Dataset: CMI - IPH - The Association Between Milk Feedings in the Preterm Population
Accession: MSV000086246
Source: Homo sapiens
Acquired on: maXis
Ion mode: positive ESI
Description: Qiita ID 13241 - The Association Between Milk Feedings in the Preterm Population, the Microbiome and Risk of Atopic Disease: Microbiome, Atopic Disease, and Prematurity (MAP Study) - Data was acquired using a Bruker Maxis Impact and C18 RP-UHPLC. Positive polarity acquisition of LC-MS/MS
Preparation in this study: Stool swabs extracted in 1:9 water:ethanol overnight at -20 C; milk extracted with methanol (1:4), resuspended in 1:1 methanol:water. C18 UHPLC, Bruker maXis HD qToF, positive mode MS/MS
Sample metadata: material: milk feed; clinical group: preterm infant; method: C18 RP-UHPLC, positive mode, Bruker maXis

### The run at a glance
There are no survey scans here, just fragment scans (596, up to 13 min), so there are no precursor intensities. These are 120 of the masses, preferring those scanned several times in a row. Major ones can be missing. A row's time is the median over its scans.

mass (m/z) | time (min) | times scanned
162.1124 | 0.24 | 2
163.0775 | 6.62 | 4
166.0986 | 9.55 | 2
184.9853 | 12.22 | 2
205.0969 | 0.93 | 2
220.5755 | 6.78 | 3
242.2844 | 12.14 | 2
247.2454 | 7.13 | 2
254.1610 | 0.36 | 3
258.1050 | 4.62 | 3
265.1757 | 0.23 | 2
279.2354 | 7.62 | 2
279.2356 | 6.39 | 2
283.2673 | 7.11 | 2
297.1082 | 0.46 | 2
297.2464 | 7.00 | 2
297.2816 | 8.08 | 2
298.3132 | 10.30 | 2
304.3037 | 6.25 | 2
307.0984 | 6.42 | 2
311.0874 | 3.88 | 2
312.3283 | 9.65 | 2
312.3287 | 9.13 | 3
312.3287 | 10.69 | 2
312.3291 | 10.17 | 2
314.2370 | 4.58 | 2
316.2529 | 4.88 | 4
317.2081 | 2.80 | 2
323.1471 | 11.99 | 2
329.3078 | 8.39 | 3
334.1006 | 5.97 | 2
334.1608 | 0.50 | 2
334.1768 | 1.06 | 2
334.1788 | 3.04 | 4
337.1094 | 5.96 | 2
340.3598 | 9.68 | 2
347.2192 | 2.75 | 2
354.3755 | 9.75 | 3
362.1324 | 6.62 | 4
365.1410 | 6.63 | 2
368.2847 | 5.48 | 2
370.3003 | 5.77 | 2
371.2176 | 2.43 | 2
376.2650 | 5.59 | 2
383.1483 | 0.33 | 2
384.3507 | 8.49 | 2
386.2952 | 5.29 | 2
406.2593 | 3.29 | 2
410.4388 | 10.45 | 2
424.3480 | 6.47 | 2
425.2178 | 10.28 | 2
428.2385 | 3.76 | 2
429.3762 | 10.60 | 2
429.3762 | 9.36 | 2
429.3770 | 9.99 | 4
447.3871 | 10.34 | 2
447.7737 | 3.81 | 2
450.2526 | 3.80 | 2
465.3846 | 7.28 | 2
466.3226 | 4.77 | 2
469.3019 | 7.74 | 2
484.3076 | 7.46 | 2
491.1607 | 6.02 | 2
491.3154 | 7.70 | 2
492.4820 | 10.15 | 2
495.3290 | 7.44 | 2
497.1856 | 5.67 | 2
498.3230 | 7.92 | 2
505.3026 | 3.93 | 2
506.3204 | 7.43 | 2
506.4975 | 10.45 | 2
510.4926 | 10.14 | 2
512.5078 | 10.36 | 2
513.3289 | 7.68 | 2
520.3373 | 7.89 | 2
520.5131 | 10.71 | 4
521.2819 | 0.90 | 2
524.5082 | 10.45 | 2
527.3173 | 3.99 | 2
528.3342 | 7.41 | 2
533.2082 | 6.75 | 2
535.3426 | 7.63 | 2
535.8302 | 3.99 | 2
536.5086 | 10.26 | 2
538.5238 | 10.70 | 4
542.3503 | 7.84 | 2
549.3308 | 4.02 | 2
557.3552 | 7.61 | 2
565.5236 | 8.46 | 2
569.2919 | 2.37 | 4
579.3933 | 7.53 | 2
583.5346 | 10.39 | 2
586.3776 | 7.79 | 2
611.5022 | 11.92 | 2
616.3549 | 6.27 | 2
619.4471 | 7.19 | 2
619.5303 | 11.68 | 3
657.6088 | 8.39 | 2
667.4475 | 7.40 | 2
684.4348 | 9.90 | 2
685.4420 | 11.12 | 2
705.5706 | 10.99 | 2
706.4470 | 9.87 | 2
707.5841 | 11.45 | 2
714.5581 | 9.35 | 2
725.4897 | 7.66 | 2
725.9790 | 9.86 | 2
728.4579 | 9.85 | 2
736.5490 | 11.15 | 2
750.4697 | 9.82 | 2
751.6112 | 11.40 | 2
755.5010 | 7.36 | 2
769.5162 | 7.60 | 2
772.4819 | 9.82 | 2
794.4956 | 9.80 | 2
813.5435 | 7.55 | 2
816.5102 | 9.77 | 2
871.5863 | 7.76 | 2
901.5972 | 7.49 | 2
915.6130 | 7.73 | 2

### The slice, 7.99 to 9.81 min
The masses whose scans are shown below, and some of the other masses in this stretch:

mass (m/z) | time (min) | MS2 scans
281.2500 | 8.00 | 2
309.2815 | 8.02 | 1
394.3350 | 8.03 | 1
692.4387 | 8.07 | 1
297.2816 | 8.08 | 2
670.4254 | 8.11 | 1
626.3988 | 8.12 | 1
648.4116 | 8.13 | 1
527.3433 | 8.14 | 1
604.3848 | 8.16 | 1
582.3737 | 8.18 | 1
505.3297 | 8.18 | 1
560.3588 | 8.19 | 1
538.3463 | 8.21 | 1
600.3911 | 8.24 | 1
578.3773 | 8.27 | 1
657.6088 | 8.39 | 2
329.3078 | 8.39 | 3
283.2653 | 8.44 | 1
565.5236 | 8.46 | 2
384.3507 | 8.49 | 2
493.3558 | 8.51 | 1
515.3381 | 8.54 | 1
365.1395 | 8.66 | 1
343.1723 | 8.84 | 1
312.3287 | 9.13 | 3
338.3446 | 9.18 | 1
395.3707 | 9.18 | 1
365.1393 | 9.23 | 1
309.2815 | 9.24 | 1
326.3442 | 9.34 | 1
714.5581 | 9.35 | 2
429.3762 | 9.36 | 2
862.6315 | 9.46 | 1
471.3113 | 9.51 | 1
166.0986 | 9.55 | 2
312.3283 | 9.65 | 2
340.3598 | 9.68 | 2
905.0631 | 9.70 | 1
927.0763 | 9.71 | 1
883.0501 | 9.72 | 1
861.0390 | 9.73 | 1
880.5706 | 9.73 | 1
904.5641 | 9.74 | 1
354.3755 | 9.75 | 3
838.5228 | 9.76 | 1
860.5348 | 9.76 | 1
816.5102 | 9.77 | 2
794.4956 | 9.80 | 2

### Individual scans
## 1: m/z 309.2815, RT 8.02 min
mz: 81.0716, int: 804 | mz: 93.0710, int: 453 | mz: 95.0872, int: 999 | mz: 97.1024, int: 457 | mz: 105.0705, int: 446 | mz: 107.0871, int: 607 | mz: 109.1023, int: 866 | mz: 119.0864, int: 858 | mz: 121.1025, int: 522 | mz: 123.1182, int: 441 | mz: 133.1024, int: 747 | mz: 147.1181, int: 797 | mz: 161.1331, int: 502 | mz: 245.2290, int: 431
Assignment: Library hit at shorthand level: FA 18:2 ethyl ester | C20H36O2 | [M+H]+. (fatty acid ester).
Annotated peaks: 245.2290 C18H29+ | 161.1331 C12H17+ | 147.1181 C11H15+ | 133.1024 C10H13+ | 123.1182 C9H15+ (C11H22O2 lost) | 121.1025 C9H13+ (C11H24O2 lost) | 119.0864 C9H11+ | 109.1023 C8H13+ | 107.0871 C8H11+ | 105.0705 C8H9+ | 97.1024 C7H13+ | 95.0872 C7H11+ | 93.0710 C7H9+ | 81.0716 C6H9+

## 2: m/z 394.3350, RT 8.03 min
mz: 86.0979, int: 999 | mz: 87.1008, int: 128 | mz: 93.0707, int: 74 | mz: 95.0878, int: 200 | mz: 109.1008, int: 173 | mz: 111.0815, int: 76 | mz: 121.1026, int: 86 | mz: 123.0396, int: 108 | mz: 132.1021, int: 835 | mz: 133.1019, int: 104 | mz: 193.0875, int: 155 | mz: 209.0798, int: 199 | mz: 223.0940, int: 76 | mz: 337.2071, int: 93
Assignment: Probably FA 18:2 amide of leucine, C24H43NO3, as [M+H]+.
Annotated peaks: 193.0875 C11H13O3+ | 133.1019 C10H13+ | 132.1021 C6H14NO2+ | 121.1026 C9H13+ | 111.0815 C7H11O+ | 109.1008 C8H13+ | 95.0878 C7H11+ | 93.0707 C7H9+ | 86.0979 C5H12N+

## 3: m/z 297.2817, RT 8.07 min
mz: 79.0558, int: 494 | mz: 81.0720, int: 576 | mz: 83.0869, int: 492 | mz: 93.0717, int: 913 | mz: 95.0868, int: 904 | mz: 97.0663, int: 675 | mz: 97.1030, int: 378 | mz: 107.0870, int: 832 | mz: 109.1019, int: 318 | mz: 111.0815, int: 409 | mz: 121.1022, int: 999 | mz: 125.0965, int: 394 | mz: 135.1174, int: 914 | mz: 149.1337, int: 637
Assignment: Ion C19H37O2+, likely [M+H]+ of C19H36O2; structure open. Likely class: Fatty Acyls.
Annotated peaks: 149.1337 C11H17+ | 135.1174 C10H15+ | 125.0965 C8H13O+ (C11H24O lost) | 121.1022 C9H13+ | 111.0815 C7H11O+ (C12H26O lost) | 109.1019 C8H13+ (C11H24O2 lost) | 107.0870 C8H11+ | 97.1030 C7H13+ | 97.0663 C6H9O+ | 95.0868 C7H11+ | 93.0717 C7H9+ | 83.0869 C6H11+ | 81.0720 C6H9+ | 79.0558 C6H7+

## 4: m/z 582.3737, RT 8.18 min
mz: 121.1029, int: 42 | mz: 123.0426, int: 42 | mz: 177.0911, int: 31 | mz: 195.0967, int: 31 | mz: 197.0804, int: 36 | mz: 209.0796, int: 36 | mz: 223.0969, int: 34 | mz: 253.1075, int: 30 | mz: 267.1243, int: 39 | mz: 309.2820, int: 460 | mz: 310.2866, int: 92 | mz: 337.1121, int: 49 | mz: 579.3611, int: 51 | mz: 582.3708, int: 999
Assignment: Small ions: 121.1029 C9H13+.

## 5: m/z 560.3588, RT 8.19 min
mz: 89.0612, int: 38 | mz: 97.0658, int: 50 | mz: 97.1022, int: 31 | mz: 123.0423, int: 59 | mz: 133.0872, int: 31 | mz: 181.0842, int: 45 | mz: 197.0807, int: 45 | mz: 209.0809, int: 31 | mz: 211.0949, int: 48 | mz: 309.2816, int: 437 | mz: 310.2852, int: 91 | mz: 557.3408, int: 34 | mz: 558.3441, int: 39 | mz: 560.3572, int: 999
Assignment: Small ions: 97.1022 C7H13+, 89.0612 C4H9O2+.

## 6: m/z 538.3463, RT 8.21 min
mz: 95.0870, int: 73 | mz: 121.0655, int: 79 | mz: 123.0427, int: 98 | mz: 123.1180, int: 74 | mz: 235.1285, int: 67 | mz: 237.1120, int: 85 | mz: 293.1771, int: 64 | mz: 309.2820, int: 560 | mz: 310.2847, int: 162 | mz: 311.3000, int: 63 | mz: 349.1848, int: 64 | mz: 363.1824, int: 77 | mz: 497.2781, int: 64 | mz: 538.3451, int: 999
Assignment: Small ions: 123.1180 C9H15+, 95.0870 C7H11+.

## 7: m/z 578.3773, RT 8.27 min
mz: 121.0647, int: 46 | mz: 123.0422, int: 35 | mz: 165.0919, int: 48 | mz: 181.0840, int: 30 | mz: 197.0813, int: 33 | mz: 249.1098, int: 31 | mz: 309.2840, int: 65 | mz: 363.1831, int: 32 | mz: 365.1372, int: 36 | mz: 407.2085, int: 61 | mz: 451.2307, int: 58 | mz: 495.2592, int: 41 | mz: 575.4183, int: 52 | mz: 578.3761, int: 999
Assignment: Tentative composition C25H56NO13+. This spectrum alone may not be enough to confirm it.

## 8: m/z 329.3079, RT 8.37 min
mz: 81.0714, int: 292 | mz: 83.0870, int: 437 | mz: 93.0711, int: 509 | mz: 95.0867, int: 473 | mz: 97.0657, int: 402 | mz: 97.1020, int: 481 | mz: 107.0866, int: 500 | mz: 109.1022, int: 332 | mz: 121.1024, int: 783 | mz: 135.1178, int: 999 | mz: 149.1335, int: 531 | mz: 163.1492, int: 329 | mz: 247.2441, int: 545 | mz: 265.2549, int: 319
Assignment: Ion C20H41O3+, likely [M+H]+ of C20H40O3; structure open.
Structure candidates for C20H40O3 [M+H]+, most likely first: 0.07 ethyl 18-hydroxyoctadecanoate, CCOC(=O)CCCCCCCCCCCCCCCCCO | 0.05 ethyl 12-hydroxyoctadecanoate, CCCCCCC(O)CCCCCCCCCCC(=O)OCC | 0.03 ethyl 10-hydroxyoctadecanoate, CCCCCCCCC(O)CCCCCCCCC(=O)OCC | 0.03 ethyl 9-hydroxyoctadecanoate, CCCCCCCCCC(O)CCCCCCCC(=O)OCC | 0.82 not listed
Annotated peaks: 265.2549 C18H33O+ | 247.2441 C18H31+ | 163.1492 C12H19+ | 149.1335 C11H17+ | 135.1178 C10H15+ | 121.1024 C9H13+ | 109.1022 C8H13+ | 107.0866 C8H11+ | 97.1020 C7H13+ | 97.0657 C6H9O+ | 95.0867 C7H11+ | 93.0711 C7H9+ | 83.0870 C6H11+ | 81.0714 C6H9+

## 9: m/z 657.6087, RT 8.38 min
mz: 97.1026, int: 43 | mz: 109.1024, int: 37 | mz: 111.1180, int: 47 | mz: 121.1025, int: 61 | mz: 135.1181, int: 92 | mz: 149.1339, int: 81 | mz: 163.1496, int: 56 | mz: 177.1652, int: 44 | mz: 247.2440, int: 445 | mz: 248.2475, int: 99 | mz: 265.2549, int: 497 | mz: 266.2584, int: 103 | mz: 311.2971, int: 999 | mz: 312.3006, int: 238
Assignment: The ion is C40H81O6+. Likely class: Fatty Acyls.
Annotated peaks: 311.2971 C20H39O2+ | 265.2549 C18H33O+ | 247.2440 C18H31+ | 177.1652 C13H21+ | 163.1496 C12H19+ | 149.1339 C11H17+ | 135.1181 C10H15+ | 121.1025 C9H13+ | 111.1180 C8H15+ | 97.1026 C7H13+

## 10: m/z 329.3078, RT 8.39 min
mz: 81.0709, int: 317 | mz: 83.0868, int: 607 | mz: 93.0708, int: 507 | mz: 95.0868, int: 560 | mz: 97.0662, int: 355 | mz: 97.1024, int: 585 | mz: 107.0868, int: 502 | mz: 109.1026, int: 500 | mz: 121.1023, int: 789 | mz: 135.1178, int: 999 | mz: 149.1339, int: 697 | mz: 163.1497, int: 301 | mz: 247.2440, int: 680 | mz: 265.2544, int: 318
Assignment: Ion C20H41O3+, likely [M+H]+ of C20H40O3; structure open.
Structure candidates for C20H40O3 [M+H]+, most likely first: 0.07 ethyl 18-hydroxyoctadecanoate, CCOC(=O)CCCCCCCCCCCCCCCCCO | 0.05 ethyl 12-hydroxyoctadecanoate, CCCCCCC(O)CCCCCCCCCCC(=O)OCC | 0.03 ethyl 10-hydroxyoctadecanoate, CCCCCCCCC(O)CCCCCCCCC(=O)OCC | 0.03 ethyl 9-hydroxyoctadecanoate, CCCCCCCCCC(O)CCCCCCCC(=O)OCC | 0.82 not listed
Annotated peaks: 265.2544 C18H33O+ | 247.2440 C18H31+ | 163.1497 C12H19+ | 149.1339 C11H17+ | 135.1178 C10H15+ | 121.1023 C9H13+ | 109.1026 C8H13+ | 107.0868 C8H11+ | 97.1024 C7H13+ | 97.0662 C6H9O+ | 95.0868 C7H11+ | 93.0708 C7H9+ | 83.0868 C6H11+ | 81.0709 C6H9+

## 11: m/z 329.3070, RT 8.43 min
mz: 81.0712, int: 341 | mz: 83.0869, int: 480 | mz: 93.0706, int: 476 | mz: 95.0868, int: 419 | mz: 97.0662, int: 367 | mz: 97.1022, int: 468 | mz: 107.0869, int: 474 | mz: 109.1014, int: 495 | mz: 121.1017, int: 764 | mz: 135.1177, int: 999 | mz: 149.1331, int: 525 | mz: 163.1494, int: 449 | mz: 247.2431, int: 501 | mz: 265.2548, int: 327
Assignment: Ion C20H41O3+, likely [M+H]+ of C20H40O3; structure open.
Structure candidates for C20H40O3 [M+H]+, most likely first: 0.07 ethyl 18-hydroxyoctadecanoate, CCOC(=O)CCCCCCCCCCCCCCCCCO | 0.05 ethyl 12-hydroxyoctadecanoate, CCCCCCC(O)CCCCCCCCCCC(=O)OCC | 0.03 ethyl 10-hydroxyoctadecanoate, CCCCCCCCC(O)CCCCCCCCC(=O)OCC | 0.03 ethyl 9-hydroxyoctadecanoate, CCCCCCCCCC(O)CCCCCCCC(=O)OCC | 0.82 not listed
Annotated peaks: 265.2548 C18H33O+ | 247.2431 C18H31+ | 163.1494 C12H19+ | 149.1331 C11H17+ | 135.1177 C10H15+ | 121.1017 C9H13+ | 109.1014 C8H13+ | 107.0869 C8H11+ | 97.1022 C7H13+ | 97.0662 C6H9O+ | 95.0868 C7H11+ | 93.0706 C7H9+ | 83.0869 C6H11+ | 81.0712 C6H9+

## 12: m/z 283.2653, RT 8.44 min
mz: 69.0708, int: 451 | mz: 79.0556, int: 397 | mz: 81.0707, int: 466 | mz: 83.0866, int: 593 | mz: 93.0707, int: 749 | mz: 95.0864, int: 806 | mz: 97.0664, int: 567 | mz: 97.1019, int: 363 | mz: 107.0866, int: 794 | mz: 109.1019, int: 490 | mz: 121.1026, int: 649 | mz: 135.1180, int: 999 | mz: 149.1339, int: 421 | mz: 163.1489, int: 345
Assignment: Ion C18H35O2+, likely [M+H]+ of C18H34O2; structure open. Likely class: Fatty Acyls.
Annotated peaks: 149.1339 C11H17+ | 135.1180 C10H15+ | 121.1026 C9H13+ | 109.1019 C8H13+ (C10H22O2 lost) | 107.0866 C8H11+ | 97.1019 C7H13+ (C11H22O2 lost) | 97.0664 C6H9O+ (C12H26O lost) | 95.0864 C7H11+ (C11H24O2 lost) | 93.0707 C7H9+ | 83.0866 C6H11+ | 81.0707 C6H9+ | 79.0556 C6H7+ | 69.0708 C5H9+

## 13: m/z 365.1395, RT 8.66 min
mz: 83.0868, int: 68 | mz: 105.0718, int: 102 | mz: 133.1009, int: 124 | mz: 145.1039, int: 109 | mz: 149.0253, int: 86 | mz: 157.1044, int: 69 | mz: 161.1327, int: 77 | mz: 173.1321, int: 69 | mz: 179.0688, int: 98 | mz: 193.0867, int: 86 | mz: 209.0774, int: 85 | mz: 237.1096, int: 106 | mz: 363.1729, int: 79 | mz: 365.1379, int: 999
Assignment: Tentative composition C20H22NaO5+. A better scan would help confirm this.
Annotated peaks: 365.1379 C20H22NaO5+ (precursor) | 209.0774 C9H14NaO4+ (C11H8O lost) | 179.0688 C8H12NaO3+ (C12H10O2 lost) | 149.0253 C8H5O3+ | 105.0718 C8H9+ | 83.0868 C6H11+

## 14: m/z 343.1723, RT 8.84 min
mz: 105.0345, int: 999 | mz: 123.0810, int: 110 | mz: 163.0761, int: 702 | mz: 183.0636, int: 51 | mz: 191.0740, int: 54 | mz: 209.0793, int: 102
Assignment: Formula candidates: C12H27N2O9+ 0.11.

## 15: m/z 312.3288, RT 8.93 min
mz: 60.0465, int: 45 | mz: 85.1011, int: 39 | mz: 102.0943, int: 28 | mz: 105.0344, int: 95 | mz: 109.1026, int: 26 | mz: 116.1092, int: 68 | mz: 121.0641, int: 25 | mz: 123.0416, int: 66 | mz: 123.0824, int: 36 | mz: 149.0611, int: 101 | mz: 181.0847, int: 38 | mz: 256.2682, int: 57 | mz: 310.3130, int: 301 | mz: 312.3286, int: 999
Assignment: Ion C20H42NO+, likely [M+H]+ of C20H41NO; structure open.

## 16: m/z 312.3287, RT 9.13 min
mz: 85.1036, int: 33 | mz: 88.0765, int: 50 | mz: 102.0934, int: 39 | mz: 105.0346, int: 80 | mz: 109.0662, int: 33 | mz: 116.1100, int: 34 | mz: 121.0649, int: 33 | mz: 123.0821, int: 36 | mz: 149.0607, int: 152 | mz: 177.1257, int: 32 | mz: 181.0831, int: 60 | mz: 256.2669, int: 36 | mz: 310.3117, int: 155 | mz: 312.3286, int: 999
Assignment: Ion C20H42NO+, likely [M+H]+ of C20H41NO; structure open.

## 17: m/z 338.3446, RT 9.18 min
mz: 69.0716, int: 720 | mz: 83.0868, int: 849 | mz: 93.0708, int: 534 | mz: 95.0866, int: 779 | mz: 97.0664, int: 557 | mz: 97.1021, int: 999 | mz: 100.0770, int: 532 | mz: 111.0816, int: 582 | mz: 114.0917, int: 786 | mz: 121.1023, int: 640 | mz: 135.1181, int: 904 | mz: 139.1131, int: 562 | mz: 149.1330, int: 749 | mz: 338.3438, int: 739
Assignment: Ion C22H44NO+, likely [M+H]+ of C22H43NO; structure open. Likely class: Fatty Acyls.
Annotated peaks: 338.3438 C22H44NO+ (precursor) | 149.1330 C11H17+ | 139.1131 C9H15O+ (C13H29N lost) | 135.1181 C10H15+ | 121.1023 C9H13+ | 114.0917 C6H12NO+ | 111.0816 C7H11O+ | 100.0770 C5H10NO+ | 97.1021 C7H13+ | 97.0664 C6H9O+ | 95.0866 C7H11+ | 93.0708 C7H9+ | 83.0868 C6H11+ | 69.0716 C5H9+

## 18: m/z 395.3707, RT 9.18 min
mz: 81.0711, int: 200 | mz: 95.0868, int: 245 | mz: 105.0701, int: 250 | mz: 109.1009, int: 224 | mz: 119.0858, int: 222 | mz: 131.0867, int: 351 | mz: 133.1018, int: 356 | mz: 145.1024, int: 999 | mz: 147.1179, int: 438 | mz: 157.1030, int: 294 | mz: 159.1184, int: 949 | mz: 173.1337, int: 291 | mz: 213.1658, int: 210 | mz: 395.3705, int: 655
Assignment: Ion C29H47+, likely [M+H-2H2O]+ of C29H50O2; structure open. Likely class: Steroids and steroid derivatives.
Annotated peaks: 395.3705 C29H47+ (precursor) | 213.1658 C16H21+ (C13H26 lost) | 173.1337 C13H17+ | 159.1184 C12H15+ | 157.1030 C12H13+ | 147.1179 C11H15+ | 145.1024 C11H13+ | 133.1018 C10H13+ | 131.0867 C10H11+ | 119.0858 C9H11+ | 109.1009 C8H13+ | 105.0701 C8H9+ | 95.0868 C7H11+ | 81.0711 C6H9+

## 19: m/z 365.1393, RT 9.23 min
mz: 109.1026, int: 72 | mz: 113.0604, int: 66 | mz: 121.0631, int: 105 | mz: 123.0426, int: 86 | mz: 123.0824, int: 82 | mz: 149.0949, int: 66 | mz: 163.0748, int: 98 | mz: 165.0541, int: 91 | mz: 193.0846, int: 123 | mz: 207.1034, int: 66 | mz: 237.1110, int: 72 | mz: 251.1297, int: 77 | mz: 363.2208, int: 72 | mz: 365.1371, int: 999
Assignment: Tentative composition C20H22NaO5+. A better scan would help confirm this.
Annotated peaks: 365.1371 C20H22NaO5+ (precursor) | 251.1297 C14H19O4+ (C6H3NaO lost) | 207.1034 C12H15O3+ (C8H7NaO2 lost) | 193.0846 C9H14NaO3+ (C11H8O2 lost) | 149.0949 C8H14NaO+ | 123.0824 C8H11O+ | 123.0426 C5H8NaO2+ | 121.0631 C6H10NaO+ | 113.0604 C6H9O2+ | 109.1026 C8H13+

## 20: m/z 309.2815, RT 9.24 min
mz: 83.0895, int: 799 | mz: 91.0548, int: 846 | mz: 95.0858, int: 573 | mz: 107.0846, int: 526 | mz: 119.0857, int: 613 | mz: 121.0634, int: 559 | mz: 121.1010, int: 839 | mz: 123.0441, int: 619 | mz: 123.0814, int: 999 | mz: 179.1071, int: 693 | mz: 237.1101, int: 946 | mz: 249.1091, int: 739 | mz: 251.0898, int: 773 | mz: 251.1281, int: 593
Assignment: The ion is C20H37O2+.

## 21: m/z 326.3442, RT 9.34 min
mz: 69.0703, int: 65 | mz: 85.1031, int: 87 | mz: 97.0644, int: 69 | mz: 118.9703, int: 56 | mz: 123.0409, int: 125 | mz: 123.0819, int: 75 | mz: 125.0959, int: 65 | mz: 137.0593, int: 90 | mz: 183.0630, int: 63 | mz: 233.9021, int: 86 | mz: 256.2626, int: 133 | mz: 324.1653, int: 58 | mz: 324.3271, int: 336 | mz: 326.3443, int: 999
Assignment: Tentative composition C21H44NO+. A better scan would help confirm this.

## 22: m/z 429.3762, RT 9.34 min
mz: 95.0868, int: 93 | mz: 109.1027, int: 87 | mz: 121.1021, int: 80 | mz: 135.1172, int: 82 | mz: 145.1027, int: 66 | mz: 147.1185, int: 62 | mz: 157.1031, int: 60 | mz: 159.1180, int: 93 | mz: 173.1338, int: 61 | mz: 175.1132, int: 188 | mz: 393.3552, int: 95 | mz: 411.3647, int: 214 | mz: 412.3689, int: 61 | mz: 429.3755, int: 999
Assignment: [M+H]+ of C29H48O2; a weak lead is CCC(CCC(C)C1CCC2C3C(=O)C=C4CC(O)CCC4(C)C3CCC12C)C(C)C or something close to it. Likely class: Steroids and steroid derivatives.
Structure candidates for C29H48O2 [M+H]+, most likely first: 0.24 CCC(CCC(C)C1CCC2C3C(=O)C=C4CC(O)CCC4(C)C3CCC12C)C(C)C | 0.10 6alpha-hydroxystigmast-4-en-3-one, CCC(CCC(C)C1CCC2C3CC(O)C4=CC(=O)CCC4(C)C3CCC12C)C(C)C | 0.05 CCC(CCC(C)C1CCC2C3C(C=O)=C4CC(O)CCC4(C)C3CCC12C)C(C)C | 0.61 not listed
Annotated peaks: 429.3755 C29H49O2+ (precursor) | 411.3647 C29H47O+ (H2O lost) | 393.3552 C29H45+ (2 H2O lost) | 175.1132 C12H15O+ | 173.1338 C13H17+ | 159.1180 C12H15+ | 157.1031 C12H13+ | 147.1185 C11H15+ | 145.1027 C11H13+ | 135.1172 C10H15+ | 121.1021 C9H13+ | 109.1027 C8H13+ | 95.0868 C7H11+

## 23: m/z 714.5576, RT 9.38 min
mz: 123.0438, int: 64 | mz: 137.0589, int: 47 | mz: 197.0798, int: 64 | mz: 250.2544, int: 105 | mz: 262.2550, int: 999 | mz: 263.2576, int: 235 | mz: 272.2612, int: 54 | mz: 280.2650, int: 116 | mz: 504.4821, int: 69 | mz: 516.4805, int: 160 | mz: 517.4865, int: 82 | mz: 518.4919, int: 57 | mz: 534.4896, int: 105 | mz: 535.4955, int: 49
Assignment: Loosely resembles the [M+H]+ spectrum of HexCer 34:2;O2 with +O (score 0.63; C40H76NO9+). Neutral losses: C6H12O6 to 534.4896.

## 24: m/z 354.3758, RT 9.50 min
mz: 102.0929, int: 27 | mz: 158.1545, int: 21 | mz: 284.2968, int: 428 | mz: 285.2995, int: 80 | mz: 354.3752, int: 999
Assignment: Ion C23H48NO+, likely [M+H]+ of C23H47NO; structure open. Likely class: Fatty Acyls.
Annotated peaks: 354.3752 C23H48NO+ (precursor) | 284.2968 C18H38NO+ (C5H10 lost) | 158.1545 C9H20NO+ (C14H28 lost) | 102.0929 C5H12NO+

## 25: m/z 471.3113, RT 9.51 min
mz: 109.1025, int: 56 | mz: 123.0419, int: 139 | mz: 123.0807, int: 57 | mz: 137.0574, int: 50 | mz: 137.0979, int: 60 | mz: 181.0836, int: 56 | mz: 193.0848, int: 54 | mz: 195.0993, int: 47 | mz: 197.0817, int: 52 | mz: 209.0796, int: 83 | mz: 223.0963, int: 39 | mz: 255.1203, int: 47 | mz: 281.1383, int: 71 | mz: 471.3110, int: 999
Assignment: Small ions: 109.1025 C8H13+.

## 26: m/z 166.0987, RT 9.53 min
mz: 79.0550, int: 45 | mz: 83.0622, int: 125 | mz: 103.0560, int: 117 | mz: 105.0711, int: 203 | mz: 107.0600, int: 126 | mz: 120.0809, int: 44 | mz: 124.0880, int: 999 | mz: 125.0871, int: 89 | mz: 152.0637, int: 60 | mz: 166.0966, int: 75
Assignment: Tentative composition C8H12N3O+.
Annotated peaks: 166.0966 C8H12N3O+ (precursor) | 124.0880 C6H10N3+ (C2H2O lost) | 107.0600 C6H7N2+ (C2H5NO lost) | 83.0622 C4H7N2+ (C4H5NO lost) | 79.0550 C6H7+ (C2H5N3O lost)

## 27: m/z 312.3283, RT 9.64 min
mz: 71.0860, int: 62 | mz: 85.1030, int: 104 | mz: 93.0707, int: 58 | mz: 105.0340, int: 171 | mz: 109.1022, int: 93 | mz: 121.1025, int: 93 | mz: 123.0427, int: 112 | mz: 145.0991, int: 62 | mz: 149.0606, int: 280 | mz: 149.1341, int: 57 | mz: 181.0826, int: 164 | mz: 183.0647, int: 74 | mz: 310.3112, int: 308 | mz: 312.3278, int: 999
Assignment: Tentative composition C20H42NO+.

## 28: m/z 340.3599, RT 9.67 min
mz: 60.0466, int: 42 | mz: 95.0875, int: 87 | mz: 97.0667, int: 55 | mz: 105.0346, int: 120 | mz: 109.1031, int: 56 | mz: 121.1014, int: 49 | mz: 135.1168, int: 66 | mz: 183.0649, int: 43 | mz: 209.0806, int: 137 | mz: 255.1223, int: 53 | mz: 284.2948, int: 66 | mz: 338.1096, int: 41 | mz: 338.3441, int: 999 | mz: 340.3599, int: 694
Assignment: The ion is C22H46NO+.

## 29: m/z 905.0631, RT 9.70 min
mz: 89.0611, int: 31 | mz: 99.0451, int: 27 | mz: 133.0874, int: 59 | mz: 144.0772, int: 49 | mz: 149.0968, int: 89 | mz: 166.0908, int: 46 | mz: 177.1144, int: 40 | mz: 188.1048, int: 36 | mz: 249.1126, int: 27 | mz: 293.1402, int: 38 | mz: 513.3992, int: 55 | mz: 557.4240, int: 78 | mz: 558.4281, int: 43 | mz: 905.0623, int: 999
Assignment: Small ions: 89.0611 C4H9O2+. Commonly read as 89.0611 (polyethylene glycol unit), though other structures fit.

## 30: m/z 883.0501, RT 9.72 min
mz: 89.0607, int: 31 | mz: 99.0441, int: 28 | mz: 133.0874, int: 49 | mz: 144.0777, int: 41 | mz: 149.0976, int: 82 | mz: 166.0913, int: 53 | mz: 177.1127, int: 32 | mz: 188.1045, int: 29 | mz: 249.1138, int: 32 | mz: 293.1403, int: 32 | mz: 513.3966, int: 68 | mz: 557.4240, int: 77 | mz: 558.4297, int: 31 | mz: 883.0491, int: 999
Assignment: Small ions: 89.0607 C4H9O2+. Commonly read as 89.0607 (polyethylene glycol unit), though other structures fit.

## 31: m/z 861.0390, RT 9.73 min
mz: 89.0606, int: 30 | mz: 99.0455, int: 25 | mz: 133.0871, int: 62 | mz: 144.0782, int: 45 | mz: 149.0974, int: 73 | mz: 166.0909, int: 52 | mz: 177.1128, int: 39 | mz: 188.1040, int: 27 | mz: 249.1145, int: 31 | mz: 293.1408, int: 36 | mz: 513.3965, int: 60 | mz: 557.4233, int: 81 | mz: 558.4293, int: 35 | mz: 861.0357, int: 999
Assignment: Small ions: 89.0606 C4H9O2+. Commonly read as 89.0606 (polyethylene glycol unit), though other structures fit.

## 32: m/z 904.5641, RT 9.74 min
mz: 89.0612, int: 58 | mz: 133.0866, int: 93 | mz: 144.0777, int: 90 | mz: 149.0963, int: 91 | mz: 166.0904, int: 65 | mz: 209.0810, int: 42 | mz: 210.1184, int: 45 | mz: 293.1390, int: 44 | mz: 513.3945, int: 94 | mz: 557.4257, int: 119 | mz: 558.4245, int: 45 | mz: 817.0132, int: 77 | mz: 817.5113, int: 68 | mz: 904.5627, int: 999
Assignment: Small ions: 89.0612 C4H9O2+. Commonly read as 89.0612 (polyethylene glycol unit), though other structures fit.

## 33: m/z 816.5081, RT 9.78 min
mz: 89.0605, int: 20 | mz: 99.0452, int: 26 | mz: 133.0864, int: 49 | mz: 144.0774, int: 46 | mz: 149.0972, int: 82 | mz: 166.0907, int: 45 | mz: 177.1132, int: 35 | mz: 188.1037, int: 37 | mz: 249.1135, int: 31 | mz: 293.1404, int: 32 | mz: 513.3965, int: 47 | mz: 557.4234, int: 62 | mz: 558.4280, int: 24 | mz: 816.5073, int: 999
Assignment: Small ions: 89.0605 C4H9O2+. Commonly read as 89.0605 (polyethylene glycol unit), though other structures fit.

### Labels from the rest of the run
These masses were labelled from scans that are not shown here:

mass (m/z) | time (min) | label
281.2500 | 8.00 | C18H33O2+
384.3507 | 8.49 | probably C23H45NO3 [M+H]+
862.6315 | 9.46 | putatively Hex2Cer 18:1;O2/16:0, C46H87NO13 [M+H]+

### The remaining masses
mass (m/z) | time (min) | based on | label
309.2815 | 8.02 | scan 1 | putatively FA 18:2 ethyl ester, C20H36O2 [M+H]+
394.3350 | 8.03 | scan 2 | likely FA 18:2 amide of leucine, C24H43NO3 [M+H]+
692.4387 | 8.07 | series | likely an ethoxylated polymer, in a series with steps of C2H4O
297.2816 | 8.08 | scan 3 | probably C19H36O2 [M+H]+
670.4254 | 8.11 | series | likely an ethoxylated polymer, in a series with steps of C2H4O
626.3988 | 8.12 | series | likely an ethoxylated polymer, in a series with steps of C2H4O
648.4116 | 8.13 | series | likely an ethoxylated polymer, in a series with steps of C2H4O
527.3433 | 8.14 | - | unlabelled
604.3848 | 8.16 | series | likely an ethoxylated polymer, in a series with steps of C2H4O
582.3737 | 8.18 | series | likely an ethoxylated polymer, in a series with steps of C2H4O
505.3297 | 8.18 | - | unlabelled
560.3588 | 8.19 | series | likely an ethoxylated polymer, in a series with steps of C2H4O
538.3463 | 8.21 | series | likely an ethoxylated polymer, in a series with steps of C2H4O
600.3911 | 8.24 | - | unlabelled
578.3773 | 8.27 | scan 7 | tentatively C25H56NO13+
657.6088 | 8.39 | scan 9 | C40H81O6+
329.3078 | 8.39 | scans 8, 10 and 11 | probably C20H40O3 [M+H]+
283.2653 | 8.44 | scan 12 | probably C18H34O2 [M+H]+
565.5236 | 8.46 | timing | probably [2M+H]+ of the molecule that gives 283.2653 (C18H34O2)
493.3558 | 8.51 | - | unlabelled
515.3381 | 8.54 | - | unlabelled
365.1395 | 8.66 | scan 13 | tentatively C20H22NaO5+
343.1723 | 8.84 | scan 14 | unlabelled
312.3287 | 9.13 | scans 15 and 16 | probably C20H41NO [M+H]+
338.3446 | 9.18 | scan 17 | probably C22H43NO [M+H]+
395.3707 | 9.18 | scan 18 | probably C29H50O2 [M+H-2H2O]+
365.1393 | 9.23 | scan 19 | tentatively C20H22NaO5+
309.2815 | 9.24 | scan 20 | probably C20H37O2+
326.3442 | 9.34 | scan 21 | tentatively C21H44NO+
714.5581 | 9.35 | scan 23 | unlabelled
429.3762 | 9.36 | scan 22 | tentatively CCC(CCC(C)C1CCC2C3C(=O)C=C4CC(O)CCC4(C)C3CCC12C)C(C)C or an isomer, C29H48O2 [M+H]+
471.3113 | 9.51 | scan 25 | unlabelled
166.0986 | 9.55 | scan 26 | tentatively C8H12N3O+
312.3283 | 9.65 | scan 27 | tentatively C20H42NO+
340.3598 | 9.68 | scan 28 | probably C22H46NO+
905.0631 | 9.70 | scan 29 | unlabelled
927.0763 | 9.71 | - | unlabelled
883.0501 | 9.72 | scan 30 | unlabelled
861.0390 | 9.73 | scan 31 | unlabelled
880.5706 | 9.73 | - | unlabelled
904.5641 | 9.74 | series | likely an ethoxylated polymer, in a series with steps of C2H4O
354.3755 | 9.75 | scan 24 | probably C23H47NO [M+H]+
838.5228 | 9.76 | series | likely an ethoxylated polymer, in a series with steps of C2H4O
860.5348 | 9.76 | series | likely an ethoxylated polymer, in a series with steps of C2H4O
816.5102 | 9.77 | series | likely an ethoxylated polymer, in a series with steps of C2H4O
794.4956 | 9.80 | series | likely an ethoxylated polymer, in a series with steps of C2H4O

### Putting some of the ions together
- At 8.44 min, 2 masses probably come from one molecule, C18H34O2: 283.2653 [M+H]+ and 565.5236 [2M+H]+.